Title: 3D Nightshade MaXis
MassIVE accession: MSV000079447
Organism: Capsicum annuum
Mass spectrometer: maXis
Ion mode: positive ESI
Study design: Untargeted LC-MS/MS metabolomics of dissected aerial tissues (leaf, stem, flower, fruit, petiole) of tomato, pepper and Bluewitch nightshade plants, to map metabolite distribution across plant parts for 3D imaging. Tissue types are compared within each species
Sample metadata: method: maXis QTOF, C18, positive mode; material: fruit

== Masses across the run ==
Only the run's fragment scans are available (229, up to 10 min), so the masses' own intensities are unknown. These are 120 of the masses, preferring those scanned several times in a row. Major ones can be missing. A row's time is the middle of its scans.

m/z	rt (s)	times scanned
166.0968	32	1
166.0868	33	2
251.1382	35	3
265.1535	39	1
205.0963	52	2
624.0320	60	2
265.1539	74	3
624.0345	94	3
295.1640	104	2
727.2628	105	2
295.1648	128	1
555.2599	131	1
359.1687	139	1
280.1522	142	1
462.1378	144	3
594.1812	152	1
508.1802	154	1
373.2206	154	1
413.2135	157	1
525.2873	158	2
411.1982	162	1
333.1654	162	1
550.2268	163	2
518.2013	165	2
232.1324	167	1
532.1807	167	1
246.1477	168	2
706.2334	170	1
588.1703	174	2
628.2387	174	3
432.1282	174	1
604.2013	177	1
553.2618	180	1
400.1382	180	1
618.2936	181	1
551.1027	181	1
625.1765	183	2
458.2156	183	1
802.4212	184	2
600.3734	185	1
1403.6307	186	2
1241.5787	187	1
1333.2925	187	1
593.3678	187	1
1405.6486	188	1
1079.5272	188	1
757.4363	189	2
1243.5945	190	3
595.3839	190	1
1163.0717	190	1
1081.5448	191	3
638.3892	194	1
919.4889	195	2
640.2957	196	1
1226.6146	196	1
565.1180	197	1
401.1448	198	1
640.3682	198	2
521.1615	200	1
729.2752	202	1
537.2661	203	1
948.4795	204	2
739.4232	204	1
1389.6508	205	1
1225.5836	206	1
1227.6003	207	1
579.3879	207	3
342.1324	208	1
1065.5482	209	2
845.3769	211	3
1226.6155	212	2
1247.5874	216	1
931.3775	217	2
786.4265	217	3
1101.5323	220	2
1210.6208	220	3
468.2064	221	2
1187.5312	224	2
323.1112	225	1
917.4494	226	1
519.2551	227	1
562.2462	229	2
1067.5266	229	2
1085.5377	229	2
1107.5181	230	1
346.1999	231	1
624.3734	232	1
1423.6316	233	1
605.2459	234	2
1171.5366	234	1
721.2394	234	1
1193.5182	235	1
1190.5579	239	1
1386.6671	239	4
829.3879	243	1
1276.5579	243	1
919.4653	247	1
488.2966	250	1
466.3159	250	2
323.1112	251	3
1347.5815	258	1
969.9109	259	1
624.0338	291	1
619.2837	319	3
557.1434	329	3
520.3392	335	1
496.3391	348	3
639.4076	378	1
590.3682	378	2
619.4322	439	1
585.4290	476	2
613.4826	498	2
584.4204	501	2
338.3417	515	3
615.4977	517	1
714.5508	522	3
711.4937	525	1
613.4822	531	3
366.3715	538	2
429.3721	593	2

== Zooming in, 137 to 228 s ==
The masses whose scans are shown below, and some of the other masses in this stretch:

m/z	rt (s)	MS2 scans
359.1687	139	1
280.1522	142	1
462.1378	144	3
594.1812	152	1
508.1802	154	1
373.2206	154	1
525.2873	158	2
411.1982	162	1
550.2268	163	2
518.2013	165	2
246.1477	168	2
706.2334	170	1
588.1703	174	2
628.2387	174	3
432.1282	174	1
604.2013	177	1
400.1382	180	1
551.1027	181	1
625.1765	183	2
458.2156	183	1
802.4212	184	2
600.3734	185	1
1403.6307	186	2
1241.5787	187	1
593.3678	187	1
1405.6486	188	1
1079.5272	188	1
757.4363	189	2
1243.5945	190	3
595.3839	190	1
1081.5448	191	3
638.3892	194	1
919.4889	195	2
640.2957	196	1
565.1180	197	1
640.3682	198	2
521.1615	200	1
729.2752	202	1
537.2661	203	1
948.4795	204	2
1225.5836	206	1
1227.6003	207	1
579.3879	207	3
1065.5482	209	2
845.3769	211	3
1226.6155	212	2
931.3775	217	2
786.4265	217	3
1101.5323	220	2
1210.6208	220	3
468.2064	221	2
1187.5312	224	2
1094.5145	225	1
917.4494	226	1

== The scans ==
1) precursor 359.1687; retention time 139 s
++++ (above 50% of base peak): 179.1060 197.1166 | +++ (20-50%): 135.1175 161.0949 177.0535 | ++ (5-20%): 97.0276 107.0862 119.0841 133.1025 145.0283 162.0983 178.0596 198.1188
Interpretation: Likely formula C17H26O8 ([M+H]+, ion C17H27O8+). Confidence 0.97.
Structure candidates for C17H26O8 [M+H]+, most likely first: CC1(C)CC(OC2OC(CO)C(O)C(O)C2O)CC2(C)OC(=O)C=C12: 49% | not listed: 51%
Assigned peaks: 97.0276 C5H5O2+ | 107.0862 C8H11+ | 133.1025 C10H13+ | 135.1175 C10H15+ | 145.0283 C9H5O2+ | 161.0949 C11H13O+ | 177.0535 C10H9O3+ | 179.1060 C11H15O2+ | 197.1166 C11H17O3+

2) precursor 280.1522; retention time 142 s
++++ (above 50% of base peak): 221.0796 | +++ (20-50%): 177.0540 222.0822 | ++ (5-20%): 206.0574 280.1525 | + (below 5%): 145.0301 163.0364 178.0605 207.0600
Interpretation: Likely Feruloylcholine, COc1cc(C=CC(=O)OCC[N+](C)(C)C)ccc1O (C15H22NO4, [M]+). Confidence 0.76. Likely class: Cinnamic acids and derivatives.
Structure candidates for C15H22NO4 [M]+, most likely first: Feruloylcholine, COc1cc(C=CC(=O)OCC[N+](C)(C)C)ccc1O: 76% | COc1ccc(C=CC(=O)OCC[N+](C)(C)C)cc1O: 5% | not listed: 19%
Assigned peaks: 177.0540 C10H9O3+ feruloyl acylium | 221.0796 C12H13O4+ (piece *CCOC(=O)C=Cc1ccc(O)c(OC)c1) | 280.1525 C15H22NO4+ (precursor)

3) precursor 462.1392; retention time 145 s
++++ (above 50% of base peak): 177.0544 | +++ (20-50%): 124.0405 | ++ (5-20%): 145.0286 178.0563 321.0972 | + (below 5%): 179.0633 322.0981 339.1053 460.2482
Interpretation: Likely formula C22H23NO10 ([M+H]+, ion C22H24NO10+). Confidence 0.94. Likely class: Cinnamic acids and derivatives.
Structure candidates for C22H23NO10 [M+H]+, most likely first: COc1cc(C=CC(=O)OCC2OC(OC(=O)c3cccnc3)C(O)C(O)C2O)ccc1O (in silico): 10% | COc1cc(C=CC(=O)OCC2OC([n+]3cccc(C(=O)[O-])c3)C(O)C(O)C2O)ccc1O (in silico): 6% | not listed: 84%
Assigned peaks: 124.0405 C6H6NO2+ | 145.0286 C9H5O2+ | 177.0544 C10H9O3+ | 321.0972 C16H17O7+ | 339.1053 C16H19O8+

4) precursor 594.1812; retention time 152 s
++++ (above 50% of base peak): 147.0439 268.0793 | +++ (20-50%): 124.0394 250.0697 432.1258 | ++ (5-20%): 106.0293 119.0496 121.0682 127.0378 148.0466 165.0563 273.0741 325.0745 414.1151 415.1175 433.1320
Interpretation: Likely formula C27H31NO14 ([M+H]+, ion C27H32NO14+). Confidence 0.93. Likely class: Cinnamic acids and derivatives.
Assigned peaks: 106.0293 C6H4NO+ | 119.0496 C8H7O+ | 124.0394 C6H6NO2+ | 127.0378 C6H7O3+ | 147.0439 C9H7O2+ | 250.0697 C12H12NO5+ | 273.0741 C15H13O5+ | 415.1175 C25H19O6+

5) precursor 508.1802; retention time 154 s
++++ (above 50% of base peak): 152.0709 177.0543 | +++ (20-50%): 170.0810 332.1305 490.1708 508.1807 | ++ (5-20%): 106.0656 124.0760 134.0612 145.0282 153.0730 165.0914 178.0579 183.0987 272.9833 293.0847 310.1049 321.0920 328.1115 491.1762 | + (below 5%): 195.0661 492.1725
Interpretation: Likely formula C24H29NO11 ([M+H]+, ion C24H30NO11+). Confidence 0.96.
Structure candidates for C24H29NO11 [M+H]+, most likely first: COc1cc(C=CC(=O)OCC2OC(OCc3cnc(C)c(O)c3CO)C(O)C(O)C2O)ccc1O (in silico): 17% | not listed: 83%
Assigned peaks: 106.0656 C7H8N+ | 124.0760 C7H10NO+ | 134.0612 C8H8NO+ | 145.0282 C9H5O2+ | 152.0709 C8H10NO2+ | 165.0914 C10H13O2+ | 170.0810 C8H12NO3+ | 177.0543 C10H9O3+ | 195.0661 C10H11O4+ | 293.0847 C11H17O9+ | 332.1305 C21H18NO3+ | 490.1708 C24H28NO10+ (H2O lost) | 508.1807 C24H30NO11+ (precursor)

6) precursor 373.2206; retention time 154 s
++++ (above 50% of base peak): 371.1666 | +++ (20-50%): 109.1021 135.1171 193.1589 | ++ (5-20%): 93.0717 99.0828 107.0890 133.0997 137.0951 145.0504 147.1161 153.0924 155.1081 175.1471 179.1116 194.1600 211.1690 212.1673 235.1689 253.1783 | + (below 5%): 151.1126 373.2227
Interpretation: Likely formula C19H32O7 ([M+H]+, ion C19H33O7+). Confidence 0.77.
Assigned peaks: 109.1021 C8H13+ | 135.1171 C10H15+ | 137.0951 C9H13O+ | 145.0504 C6H9O4+ | 147.1161 C11H15+ | 151.1126 C10H15O+ | 153.0924 C9H13O2+ | 155.1081 C9H15O2+ | 175.1471 C13H19+ | 193.1589 C13H21O+ | 211.1690 C13H23O2+ | 235.1689 C15H23O2+ | 253.1783 C15H25O3+ | 373.2227 C19H33O7+ (precursor)

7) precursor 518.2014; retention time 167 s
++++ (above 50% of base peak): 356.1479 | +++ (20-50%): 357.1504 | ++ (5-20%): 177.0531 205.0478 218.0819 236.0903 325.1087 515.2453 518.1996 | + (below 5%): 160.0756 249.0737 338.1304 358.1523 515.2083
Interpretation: Likely formula C26H31NO10 ([M+H]+, ion C26H32NO10+). Confidence 0.95. Likely class: Flavonoids.
Assigned peaks: 160.0756 C10H10NO+ | 218.0819 C12H12NO3+ | 236.0903 C12H14NO4+ | 325.1087 C19H17O5+ | 356.1479 C20H22NO5+ | 518.1996 C26H32NO10+ (precursor)

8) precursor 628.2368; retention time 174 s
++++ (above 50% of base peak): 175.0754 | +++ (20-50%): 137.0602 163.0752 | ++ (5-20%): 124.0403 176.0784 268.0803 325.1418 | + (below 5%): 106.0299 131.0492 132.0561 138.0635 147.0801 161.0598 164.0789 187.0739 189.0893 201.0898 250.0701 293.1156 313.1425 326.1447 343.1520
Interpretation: Likely formula C32H37NO12 ([M+H]+, ion C32H38NO12+). Confidence 0.70.
Assigned peaks: 124.0403 C6H6NO2+ | 137.0602 C8H9O2+ | 163.0752 C10H11O2+ | 175.0754 C11H11O2+ | 268.0803 C12H14NO6+ | 325.1418 C20H21O4+ | 343.1520 C20H23O5+

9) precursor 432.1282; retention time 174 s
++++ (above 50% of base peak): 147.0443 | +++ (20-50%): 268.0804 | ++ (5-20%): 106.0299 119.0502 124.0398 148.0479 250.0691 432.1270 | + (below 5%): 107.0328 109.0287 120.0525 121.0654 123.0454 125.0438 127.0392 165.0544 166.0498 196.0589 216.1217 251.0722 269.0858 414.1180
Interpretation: Likely formula C21H21NO9 ([M+H]+, ion C21H22NO9+). Confidence 0.92.
Structure candidates for C21H21NO9 [M+H]+, most likely first: O=C(C=Cc1ccc(O)cc1)OC1OC(COC(=O)c2cccnc2)C(O)C(O)C1O (in silico): 15% | O=C(C=Cc1ccc(O)cc1)OCC1OC(OC(=O)c2cccnc2)C(O)C(O)C1O (in silico): 4% | not listed: 81%
Assigned peaks: 106.0299 C6H4NO+ | 119.0502 C8H7O+ | 124.0398 C6H6NO2+ | 147.0443 C9H7O2+ | 268.0804 C12H14NO6+ | 432.1270 C21H22NO9+ (precursor)

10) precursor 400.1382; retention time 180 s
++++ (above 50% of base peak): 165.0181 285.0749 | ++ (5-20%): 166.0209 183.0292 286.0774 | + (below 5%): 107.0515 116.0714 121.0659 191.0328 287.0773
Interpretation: Composition C21H22NO7+; not identified further. Confidence 0.96. Likely class: Flavonoids.
Assigned peaks: 116.0714 C5H10NO2+ | 165.0181 C8H5O4+ | 183.0292 C8H7O5+ | 285.0749 C16H13O5+

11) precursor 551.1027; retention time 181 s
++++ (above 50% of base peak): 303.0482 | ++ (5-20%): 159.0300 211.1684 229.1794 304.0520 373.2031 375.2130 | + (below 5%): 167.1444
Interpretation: Likely Quercetin 3-O-malonylglucoside, O=C(O)CC(=O)OCC1OC(Oc2c(-c3ccc(O)c(O)c3)oc3cc(O)cc(O)c3c2=O)C(O)C(O)C1O or a close isomer (C24H22O15, [M+H]+). Confidence 0.87.
Assigned peaks: 159.0300 C6H7O5+ | 303.0482 C15H11O7+

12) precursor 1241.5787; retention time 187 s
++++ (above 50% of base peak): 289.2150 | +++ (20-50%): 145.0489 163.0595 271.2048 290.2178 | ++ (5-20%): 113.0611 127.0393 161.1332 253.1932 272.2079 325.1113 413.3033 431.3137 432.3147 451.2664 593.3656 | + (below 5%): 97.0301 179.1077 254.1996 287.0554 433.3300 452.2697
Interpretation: Composition C57H93O29+; not identified further. Confidence 0.94. Likely class: Steroids and steroid derivatives.
Assigned peaks: 113.0611 C6H9O2+ | 127.0393 C6H7O3+ | 145.0489 C6H9O4+ | 161.1332 C12H17+ | 163.0595 C6H11O5+ | 253.1932 C19H25+ | 271.2048 C19H27O+ | 289.2150 C19H29O2+ | 325.1113 C12H21O10+ | 413.3033 C27H41O3+ | 431.3137 C27H43O4+

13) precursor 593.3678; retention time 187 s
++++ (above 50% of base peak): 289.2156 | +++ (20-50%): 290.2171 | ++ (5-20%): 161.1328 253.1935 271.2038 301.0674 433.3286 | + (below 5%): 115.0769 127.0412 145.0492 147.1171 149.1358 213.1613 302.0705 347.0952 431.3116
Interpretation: Composition C33H53O9+; not identified further. Confidence 0.98. Likely class: Steroids and steroid derivatives.
Assigned peaks: 147.1171 C11H15+ | 161.1328 C12H17+ | 253.1935 C19H25+ | 271.2038 C19H27O+ | 289.2156 C19H29O2+ | 433.3286 C27H45O4+

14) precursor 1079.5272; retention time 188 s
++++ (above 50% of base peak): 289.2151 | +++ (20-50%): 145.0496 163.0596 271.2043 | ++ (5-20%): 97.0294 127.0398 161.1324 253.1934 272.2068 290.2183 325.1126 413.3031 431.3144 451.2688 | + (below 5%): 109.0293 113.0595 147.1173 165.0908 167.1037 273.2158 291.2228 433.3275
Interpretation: Composition C51H83O24+; not identified further. Confidence 1.00. Likely class: Steroids and steroid derivatives.
Structure candidates for C51H84O25 [M+H-H2O]+, most likely first: C=C(CCC1(O)OC2CC3C4CCC5CC(OC6OC(CO)C(OC7OC(CO)C(O)C(O)C7OC7OC(CO)C(O)C(O)C7O)C(O)C6O)C(O)CC5(C)C4CCC3(C)C2C1C)COC1OC(CO)C(O)C(O)C1O: 15% | C=C(CCC1(O)OC2CC3C4CCC5CC(OC6OC(CO)C(OC7OC(CO)C(O)C(O)C7OC7OC(CO)C(O)C(O)C7O)C(O)C6O)CCC5(C)C4CC(O)C3(C)C2C1C)COC1OC(CO)C(O)C(O)C1O: 6% | not listed: 79%
Assigned peaks: 97.0294 C5H5O2+ | 109.0293 C6H5O2+ | 127.0398 C6H7O3+ | 145.0496 C6H9O4+ | 161.1324 C12H17+ | 163.0596 C6H11O5+ | 253.1934 C19H25+ | 271.2043 C19H27O+ | 289.2151 C19H29O2+ | 325.1126 C12H21O10+ | 413.3031 C27H41O3+ | 431.3144 C27H43O4+ | 451.2688 C25H39O7+

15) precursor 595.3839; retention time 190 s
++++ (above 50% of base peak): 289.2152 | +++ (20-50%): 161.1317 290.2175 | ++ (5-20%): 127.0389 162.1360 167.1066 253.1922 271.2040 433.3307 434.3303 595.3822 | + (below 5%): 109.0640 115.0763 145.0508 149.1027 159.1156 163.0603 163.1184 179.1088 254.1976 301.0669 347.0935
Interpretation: Likely formula C33H54O9 ([M+H]+, ion C33H55O9+). Confidence 0.92. Likely class: Steroids and steroid derivatives.
Assigned peaks: 115.0763 C6H11O2+ | 127.0389 C6H7O3+ | 161.1317 C12H17+ | 167.1066 C10H15O2+ | 271.2040 C19H27O+ | 289.2152 C19H29O2+ | 433.3307 C27H45O4+ | 595.3822 C33H55O9+ (precursor)

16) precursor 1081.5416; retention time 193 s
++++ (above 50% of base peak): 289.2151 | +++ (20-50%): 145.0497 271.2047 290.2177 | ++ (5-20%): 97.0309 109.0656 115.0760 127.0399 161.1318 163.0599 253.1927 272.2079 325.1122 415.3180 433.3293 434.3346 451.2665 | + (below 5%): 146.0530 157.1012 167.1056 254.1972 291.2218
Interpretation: Composition C51H85O24+; not identified further. Confidence 0.99. Likely class: Steroids and steroid derivatives.
Assigned peaks: 109.0656 C7H9O+ | 115.0760 C6H11O2+ | 127.0399 C6H7O3+ | 145.0497 C6H9O4+ | 161.1318 C12H17+ | 163.0599 C6H11O5+ | 167.1056 C10H15O2+ | 271.2047 C19H27O+ | 289.2151 C19H29O2+ | 325.1122 C12H21O10+ | 415.3180 C27H43O3+ | 433.3293 C27H45O4+

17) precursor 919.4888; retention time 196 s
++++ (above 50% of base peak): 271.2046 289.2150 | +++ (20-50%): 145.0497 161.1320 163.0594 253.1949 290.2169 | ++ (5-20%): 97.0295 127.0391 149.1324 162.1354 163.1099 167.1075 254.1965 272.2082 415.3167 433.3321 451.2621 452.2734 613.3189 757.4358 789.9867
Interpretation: Composition C45H75O19+; not identified further. Confidence 0.95. Likely class: Steroids and steroid derivatives.
Assigned peaks: 97.0295 C5H5O2+ | 127.0391 C6H7O3+ | 145.0497 C6H9O4+ | 149.1324 C11H17+ | 161.1320 C12H17+ | 163.0594 C6H11O5+ | 167.1075 C10H15O2+ | 253.1949 C19H25+ | 271.2046 C19H27O+ | 289.2150 C19H29O2+ | 433.3321 C27H45O4+ | 451.2621 C32H35O2+ | 613.3189 C31H49O12+ | 757.4358 C39H65O14+

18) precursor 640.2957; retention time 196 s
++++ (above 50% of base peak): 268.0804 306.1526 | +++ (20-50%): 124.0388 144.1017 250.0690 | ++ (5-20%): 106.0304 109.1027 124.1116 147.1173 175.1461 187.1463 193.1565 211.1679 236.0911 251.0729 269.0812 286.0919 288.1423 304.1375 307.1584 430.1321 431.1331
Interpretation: By mass alone: 147.1173 C11H15+.

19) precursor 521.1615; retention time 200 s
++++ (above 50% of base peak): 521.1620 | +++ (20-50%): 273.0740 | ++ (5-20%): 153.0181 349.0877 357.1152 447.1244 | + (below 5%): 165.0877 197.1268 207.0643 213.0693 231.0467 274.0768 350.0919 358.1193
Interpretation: Likely formula C23H30O12 ([M+Na]+, ion C23H30NaO12+). Confidence 0.96.
Assigned peaks: 153.0181 C7H5O4+ | 165.0877 C8H14NaO2+ | 231.0467 C7H12NaO7+ | 349.0877 C15H18NaO8+ | 357.1152 C14H22NaO9+ | 447.1244 C20H24NaO10+ (C3H6O2 lost) | 521.1620 C23H30NaO12+ (precursor)

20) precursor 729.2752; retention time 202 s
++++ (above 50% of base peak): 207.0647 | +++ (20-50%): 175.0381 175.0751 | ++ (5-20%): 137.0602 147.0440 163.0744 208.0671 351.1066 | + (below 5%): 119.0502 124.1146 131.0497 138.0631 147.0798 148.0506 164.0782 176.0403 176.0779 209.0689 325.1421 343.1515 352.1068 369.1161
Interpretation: Composition C37H45O15+; not identified further. Confidence 0.98.
Assigned peaks: 137.0602 C8H9O2+ | 147.0440 C9H7O2+ | 163.0744 C10H11O2+ | 175.0381 C10H7O3+ | 175.0751 C11H11O2+ | 207.0647 C11H11O4+ | 351.1066 C17H19O8+ | 369.1161 C17H21O9+

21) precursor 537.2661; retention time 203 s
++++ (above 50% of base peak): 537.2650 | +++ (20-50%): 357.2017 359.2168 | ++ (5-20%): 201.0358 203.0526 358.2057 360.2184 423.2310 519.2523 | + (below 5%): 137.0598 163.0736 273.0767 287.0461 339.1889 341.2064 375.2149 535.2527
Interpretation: Likely formula C26H42O10 ([M+Na]+, ion C26H42NaO10+). Confidence 0.93.
Assigned peaks: 137.0598 C8H9O2+ | 163.0736 C8H12NaO2+ | 201.0358 C6H10NaO6+ | 203.0526 C6H12NaO6+ | 273.0767 C15H13O5+ | 341.2064 C20H30NaO3+ | 357.2017 C20H30NaO4+ | 359.2168 C20H32NaO4+ | 375.2149 C20H32NaO5+ | 537.2650 C26H42NaO10+ (precursor)

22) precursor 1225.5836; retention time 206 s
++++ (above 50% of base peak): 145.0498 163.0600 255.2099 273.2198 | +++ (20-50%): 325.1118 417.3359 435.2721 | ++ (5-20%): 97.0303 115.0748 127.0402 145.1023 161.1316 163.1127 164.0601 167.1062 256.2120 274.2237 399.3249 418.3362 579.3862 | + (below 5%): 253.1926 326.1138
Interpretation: Composition C57H93O28+; not identified further. Confidence 0.97. Likely class: Steroids and steroid derivatives.
Assigned peaks: 115.0748 C6H11O2+ | 127.0402 C6H7O3+ | 145.0498 C6H9O4+ | 145.1023 C11H13+ | 161.1316 C12H17+ | 163.0600 C6H11O5+ | 163.1127 C11H15O+ | 167.1062 C10H15O2+ | 255.2099 C19H27+ | 273.2198 C19H29O+ | 325.1118 C12H21O10+ | 399.3249 C27H43O2+ | 417.3359 C27H45O3+

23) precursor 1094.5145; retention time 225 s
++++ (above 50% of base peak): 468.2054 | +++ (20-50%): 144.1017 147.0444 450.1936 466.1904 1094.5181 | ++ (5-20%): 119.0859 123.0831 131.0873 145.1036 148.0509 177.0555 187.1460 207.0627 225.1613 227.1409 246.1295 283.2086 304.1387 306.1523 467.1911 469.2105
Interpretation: By mass alone: 119.0859 C9H11+.

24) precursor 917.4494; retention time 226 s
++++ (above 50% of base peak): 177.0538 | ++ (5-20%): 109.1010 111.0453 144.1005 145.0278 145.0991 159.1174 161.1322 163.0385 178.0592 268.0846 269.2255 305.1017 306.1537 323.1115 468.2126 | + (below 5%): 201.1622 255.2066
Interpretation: By mass alone: 159.1174 C12H15+, 111.0453 C6H7O2+, 109.1010 C8H13+.

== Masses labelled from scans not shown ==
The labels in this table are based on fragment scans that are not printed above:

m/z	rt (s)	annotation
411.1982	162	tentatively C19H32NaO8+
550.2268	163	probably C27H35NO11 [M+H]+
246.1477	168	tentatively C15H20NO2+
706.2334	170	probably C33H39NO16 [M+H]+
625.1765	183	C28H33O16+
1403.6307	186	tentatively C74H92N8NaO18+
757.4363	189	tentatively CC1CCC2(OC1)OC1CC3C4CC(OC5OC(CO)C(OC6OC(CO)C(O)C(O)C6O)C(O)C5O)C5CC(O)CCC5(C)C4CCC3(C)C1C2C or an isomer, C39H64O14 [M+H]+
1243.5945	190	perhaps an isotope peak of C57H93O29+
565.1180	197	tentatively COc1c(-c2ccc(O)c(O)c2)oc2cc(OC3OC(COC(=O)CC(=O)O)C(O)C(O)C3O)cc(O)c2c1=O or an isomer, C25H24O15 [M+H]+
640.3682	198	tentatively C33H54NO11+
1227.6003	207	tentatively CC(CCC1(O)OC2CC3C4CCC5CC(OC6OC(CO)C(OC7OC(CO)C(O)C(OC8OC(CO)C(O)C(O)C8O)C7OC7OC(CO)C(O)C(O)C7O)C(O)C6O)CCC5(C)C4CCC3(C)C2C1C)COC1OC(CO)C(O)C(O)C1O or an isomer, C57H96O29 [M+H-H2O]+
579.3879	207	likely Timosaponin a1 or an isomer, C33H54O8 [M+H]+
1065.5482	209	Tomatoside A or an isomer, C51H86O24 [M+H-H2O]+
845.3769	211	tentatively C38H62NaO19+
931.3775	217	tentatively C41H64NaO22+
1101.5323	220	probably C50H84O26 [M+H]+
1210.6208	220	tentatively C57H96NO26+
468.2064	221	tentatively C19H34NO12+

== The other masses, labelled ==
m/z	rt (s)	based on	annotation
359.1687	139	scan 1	probably C17H26O8 [M+H]+
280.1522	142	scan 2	likely Feruloylcholine, C15H22NO4 [M]+
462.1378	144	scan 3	probably C22H23NO10 [M+H]+
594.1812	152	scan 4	probably C27H31NO14 [M+H]+
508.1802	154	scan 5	probably C24H29NO11 [M+H]+
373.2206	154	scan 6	probably C19H32O7 [M+H]+
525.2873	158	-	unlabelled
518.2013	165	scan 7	probably C26H31NO10 [M+H]+
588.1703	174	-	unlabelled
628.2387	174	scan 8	probably C32H37NO12 [M+H]+
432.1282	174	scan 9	probably C21H21NO9 [M+H]+
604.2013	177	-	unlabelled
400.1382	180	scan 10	C21H22NO7+
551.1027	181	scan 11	likely Quercetin 3-O-malonylglucoside or an isomer, C24H22O15 [M+H]+
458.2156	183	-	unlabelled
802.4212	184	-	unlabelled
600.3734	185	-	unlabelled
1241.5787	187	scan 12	C57H93O29+
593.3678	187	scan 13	C33H53O9+
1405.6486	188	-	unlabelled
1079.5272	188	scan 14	C51H83O24+
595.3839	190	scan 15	probably C33H54O9 [M+H]+
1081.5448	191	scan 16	C51H85O24+
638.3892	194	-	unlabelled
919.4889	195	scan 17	C45H75O19+
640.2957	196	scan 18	unlabelled
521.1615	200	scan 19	probably C23H30O12 [M+Na]+
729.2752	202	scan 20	C37H45O15+
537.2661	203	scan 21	probably C26H42O10 [M+Na]+
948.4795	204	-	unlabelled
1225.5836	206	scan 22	C57H93O28+
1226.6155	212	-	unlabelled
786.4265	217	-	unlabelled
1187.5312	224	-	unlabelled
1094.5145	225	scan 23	unlabelled
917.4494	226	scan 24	unlabelled